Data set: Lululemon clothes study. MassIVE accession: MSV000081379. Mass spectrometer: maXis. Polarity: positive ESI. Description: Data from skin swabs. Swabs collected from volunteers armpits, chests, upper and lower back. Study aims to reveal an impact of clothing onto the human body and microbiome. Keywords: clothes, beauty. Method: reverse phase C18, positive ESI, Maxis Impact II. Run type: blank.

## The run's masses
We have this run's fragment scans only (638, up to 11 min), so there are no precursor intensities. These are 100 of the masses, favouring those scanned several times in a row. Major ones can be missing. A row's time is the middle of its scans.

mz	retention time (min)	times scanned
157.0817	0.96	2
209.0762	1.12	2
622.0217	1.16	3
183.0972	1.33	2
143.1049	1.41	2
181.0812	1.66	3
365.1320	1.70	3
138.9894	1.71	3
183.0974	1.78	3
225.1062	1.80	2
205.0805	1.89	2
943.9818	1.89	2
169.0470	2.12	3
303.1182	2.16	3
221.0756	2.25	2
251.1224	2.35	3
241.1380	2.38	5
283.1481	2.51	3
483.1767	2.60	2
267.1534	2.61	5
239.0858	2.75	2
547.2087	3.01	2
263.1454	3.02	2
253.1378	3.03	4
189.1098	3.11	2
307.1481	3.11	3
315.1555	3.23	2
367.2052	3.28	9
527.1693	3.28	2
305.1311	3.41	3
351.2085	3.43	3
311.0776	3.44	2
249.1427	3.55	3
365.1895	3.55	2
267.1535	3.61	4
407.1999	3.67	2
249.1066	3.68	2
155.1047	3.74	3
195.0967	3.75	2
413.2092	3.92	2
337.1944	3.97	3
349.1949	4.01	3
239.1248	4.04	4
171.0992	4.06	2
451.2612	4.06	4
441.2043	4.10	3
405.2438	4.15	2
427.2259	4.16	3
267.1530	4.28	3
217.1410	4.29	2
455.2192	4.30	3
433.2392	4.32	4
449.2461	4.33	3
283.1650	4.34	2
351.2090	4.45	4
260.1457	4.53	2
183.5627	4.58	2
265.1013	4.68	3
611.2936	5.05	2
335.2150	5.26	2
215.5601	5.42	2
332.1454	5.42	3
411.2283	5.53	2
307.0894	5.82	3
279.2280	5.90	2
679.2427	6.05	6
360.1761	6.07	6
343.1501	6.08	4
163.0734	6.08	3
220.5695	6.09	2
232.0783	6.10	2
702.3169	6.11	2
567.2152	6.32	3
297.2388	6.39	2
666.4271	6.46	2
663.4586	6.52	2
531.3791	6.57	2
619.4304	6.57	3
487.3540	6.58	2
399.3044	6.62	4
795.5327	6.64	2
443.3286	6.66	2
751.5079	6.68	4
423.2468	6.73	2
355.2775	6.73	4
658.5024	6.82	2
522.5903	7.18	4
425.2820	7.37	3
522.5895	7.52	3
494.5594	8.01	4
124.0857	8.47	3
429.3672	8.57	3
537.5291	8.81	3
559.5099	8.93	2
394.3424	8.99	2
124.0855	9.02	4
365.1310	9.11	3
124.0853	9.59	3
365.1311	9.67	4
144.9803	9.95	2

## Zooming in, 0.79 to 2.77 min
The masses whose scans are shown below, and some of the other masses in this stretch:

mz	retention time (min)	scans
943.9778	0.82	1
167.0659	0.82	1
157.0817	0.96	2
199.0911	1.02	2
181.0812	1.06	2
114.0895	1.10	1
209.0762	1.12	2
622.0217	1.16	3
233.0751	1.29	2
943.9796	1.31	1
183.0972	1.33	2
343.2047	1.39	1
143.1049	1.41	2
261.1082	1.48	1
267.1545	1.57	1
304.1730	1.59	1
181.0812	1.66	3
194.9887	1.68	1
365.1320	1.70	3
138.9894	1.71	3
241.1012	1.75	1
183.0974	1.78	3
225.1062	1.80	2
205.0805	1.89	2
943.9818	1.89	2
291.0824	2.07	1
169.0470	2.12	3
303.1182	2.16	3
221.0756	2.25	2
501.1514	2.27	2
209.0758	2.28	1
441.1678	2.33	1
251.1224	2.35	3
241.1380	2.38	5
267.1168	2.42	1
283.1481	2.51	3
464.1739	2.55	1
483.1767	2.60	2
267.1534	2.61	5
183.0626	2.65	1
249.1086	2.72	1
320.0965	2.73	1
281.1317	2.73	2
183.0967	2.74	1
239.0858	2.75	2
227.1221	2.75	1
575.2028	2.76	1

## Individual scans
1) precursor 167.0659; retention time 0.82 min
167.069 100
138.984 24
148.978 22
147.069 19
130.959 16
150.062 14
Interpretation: Tentative composition C7H12NaO3+. Another ion of the same compound would help confirm this.

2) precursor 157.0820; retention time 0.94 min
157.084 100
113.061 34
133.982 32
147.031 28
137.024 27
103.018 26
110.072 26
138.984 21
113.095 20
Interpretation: Tentative composition C6H14NaO3+. A better scan would help confirm this.

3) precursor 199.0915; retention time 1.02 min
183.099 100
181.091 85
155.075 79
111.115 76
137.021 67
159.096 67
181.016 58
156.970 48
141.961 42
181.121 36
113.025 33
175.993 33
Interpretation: Tentative composition C8H16NaO4+. Another ion of the same compound would help confirm this.

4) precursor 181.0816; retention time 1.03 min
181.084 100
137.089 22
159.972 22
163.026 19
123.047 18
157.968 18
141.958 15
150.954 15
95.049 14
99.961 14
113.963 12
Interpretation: Tentative composition C8H14NaO3+. Another ion of the same compound would help confirm this.

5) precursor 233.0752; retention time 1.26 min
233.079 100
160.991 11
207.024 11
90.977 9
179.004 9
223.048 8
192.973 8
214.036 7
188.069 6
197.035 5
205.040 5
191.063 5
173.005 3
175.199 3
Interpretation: Tentative composition C11H14NaO4+. A better scan would help confirm this.

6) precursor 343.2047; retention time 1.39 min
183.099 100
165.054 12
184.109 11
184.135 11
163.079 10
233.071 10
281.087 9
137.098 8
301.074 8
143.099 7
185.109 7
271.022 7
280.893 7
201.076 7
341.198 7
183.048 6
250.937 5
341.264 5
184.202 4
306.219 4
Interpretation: The ion is C16H32NaO6+. A better scan would help confirm this.
Fragment ions: 201.076: C7H14NaO5+ (loss of C9H18O); 183.099: C8H16NaO3+ (loss of C8H16O3)

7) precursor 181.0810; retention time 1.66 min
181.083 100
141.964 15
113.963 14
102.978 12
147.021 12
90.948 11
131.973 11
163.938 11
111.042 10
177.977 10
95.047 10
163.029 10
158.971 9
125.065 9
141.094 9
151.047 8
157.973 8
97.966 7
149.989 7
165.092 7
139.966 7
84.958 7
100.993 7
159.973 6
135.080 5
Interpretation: Tentative composition C8H14NaO3+. Another ion of the same compound would help confirm this.

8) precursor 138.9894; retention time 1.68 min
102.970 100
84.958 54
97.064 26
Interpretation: Reads as calcium adduct ion (CaCH7O5+). A better scan would help confirm this.

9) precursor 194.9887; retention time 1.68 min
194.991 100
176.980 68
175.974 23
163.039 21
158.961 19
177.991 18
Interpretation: Likely inorganic or metal-containing ion. A better scan would help confirm this.

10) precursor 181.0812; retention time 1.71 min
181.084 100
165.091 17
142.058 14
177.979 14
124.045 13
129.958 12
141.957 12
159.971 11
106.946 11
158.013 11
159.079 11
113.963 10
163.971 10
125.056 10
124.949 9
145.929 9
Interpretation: Tentative composition C8H14NaO3+. Another ion of the same compound would help confirm this. Some main peaks are unassigned, so the spectrum may be mixed.

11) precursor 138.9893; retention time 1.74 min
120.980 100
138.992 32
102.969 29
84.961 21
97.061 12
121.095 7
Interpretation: Reads as calcium adduct ion (CaCH7O5+). A better scan would help confirm this.

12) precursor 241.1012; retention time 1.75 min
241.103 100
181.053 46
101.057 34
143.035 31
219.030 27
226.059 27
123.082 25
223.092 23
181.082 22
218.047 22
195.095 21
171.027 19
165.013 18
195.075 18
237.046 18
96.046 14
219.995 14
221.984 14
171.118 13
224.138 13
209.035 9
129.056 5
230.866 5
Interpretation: Precursor loses H2O to 223.092, CH2O2 to 195.095, C2H4O2 to 181.082. Low-mass fragments fit 123.082 C8H11O+.

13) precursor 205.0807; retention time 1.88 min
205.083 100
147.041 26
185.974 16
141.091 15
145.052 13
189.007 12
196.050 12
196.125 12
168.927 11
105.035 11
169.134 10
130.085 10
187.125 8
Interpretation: Tentative composition C10H14NaO3+. Another ion of the same compound would help confirm this.

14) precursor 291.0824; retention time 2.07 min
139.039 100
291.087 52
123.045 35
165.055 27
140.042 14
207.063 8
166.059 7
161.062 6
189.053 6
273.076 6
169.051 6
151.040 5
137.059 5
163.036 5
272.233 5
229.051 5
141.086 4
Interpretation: [M+H]+ of C15H14O6, probably epicatechin, Oc1cc(O)c2c(c1)OC(c1ccc(O)c(O)c1)C(O)C2. Likely class: Flavonoids.
Candidates for C15H14O6 [M+H]+, with the chance of each: epicatechin, Oc1cc(O)c2c(c1)OC(c1ccc(O)c(O)c1)C(O)C2 0.79; other 0.21
Fragment ions: 291.087: C15H15O6+ (precursor); 273.076: C15H13O5+ (loss of H2O); 229.051: C13H9O4+ (loss of C2H6O2); 207.063: C11H11O4+ (loss of C4H4O2); 189.053: C11H9O3+ (loss of C4H6O3); 169.051: C8H9O4+ (loss of C7H6O2); 165.055: C9H9O3+ (loss of C6H6O3); 151.040: C8H7O3+ (loss of C7H8O3); 139.039: C7H7O3+ (loss of C8H8O3); 137.059: C8H9O2+ (loss of C7H6O4); 123.045: C7H7O2+ (loss of C8H8O4)

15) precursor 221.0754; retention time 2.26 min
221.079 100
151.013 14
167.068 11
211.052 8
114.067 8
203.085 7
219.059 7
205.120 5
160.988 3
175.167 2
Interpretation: The ion is C10H14NaO4+. Another ion of the same compound would help confirm this.

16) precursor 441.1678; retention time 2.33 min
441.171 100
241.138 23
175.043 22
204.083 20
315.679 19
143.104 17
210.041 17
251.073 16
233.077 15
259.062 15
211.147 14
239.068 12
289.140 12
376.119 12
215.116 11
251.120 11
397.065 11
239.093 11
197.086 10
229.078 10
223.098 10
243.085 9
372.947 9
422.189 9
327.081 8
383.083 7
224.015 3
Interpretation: No annotation.

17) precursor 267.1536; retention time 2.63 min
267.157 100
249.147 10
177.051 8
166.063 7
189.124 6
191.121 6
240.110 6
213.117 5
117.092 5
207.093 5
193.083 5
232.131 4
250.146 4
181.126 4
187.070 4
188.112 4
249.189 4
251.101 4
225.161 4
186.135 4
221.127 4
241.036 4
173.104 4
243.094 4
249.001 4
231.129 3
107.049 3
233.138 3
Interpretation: Tentative composition C13H24NaO4+. A better scan would help confirm this.

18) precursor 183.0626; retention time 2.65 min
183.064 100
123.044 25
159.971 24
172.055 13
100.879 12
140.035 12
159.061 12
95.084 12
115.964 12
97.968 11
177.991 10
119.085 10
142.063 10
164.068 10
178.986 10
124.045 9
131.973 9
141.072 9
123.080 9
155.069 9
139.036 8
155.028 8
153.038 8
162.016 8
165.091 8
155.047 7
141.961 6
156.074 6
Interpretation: The ion is C9H11O4+. A better scan would help confirm this.

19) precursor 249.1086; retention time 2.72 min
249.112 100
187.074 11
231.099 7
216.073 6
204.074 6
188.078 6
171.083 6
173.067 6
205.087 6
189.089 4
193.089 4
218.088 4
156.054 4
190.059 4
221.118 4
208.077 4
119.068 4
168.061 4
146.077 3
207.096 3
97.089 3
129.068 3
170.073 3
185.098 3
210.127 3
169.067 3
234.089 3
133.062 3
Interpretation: Precursor loses H2O to 231.099, C2H4O2 to 189.089.

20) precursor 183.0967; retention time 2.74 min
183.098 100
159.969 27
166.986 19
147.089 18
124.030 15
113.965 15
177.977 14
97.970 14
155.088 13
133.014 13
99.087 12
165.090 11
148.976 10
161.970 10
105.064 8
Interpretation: Tentative composition C8H16NaO3+. Another ion of the same compound would help confirm this. Some main peaks are unassigned, so the spectrum may be mixed.

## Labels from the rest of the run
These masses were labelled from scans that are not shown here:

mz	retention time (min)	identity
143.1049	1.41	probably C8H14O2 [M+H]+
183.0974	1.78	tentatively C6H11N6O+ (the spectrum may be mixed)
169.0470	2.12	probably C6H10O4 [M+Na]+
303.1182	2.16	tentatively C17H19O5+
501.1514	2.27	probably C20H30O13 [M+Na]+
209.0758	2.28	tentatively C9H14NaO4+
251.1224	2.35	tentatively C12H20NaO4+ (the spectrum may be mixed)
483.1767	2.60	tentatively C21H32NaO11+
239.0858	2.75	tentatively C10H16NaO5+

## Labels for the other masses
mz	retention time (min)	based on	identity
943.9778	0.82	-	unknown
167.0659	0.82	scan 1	tentatively C7H12NaO3+
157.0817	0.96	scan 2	tentatively C6H14NaO3+
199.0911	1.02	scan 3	tentatively C8H16NaO4+
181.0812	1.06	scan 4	tentatively C8H14NaO3+
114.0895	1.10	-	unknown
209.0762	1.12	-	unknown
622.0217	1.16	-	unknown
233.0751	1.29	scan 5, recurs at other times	tentatively C11H14NaO4+ (perhaps background, or a peak's tail)
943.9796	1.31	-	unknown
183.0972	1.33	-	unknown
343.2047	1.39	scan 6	probably C16H32NaO6+
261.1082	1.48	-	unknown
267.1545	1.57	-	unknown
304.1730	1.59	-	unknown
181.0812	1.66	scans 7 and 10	tentatively C8H14NaO3+
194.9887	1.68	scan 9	probably an inorganic or metal-containing ion
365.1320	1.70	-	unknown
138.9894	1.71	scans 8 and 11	probably a calcium adduct ion
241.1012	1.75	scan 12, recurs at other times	unknown (perhaps background, or a peak's tail)
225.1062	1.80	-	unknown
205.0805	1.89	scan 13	tentatively C10H14NaO3+
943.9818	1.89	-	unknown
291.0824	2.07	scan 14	likely epicatechin, C15H14O6 [M+H]+
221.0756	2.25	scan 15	probably C10H14NaO4+
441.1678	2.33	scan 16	unknown
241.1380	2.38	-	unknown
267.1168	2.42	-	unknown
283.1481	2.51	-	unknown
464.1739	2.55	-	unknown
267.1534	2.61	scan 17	tentatively C13H24NaO4+
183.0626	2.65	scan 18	probably C9H11O4+
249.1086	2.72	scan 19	unknown
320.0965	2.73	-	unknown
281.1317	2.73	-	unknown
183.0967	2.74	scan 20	tentatively C8H16NaO3+ (the spectrum may be mixed)
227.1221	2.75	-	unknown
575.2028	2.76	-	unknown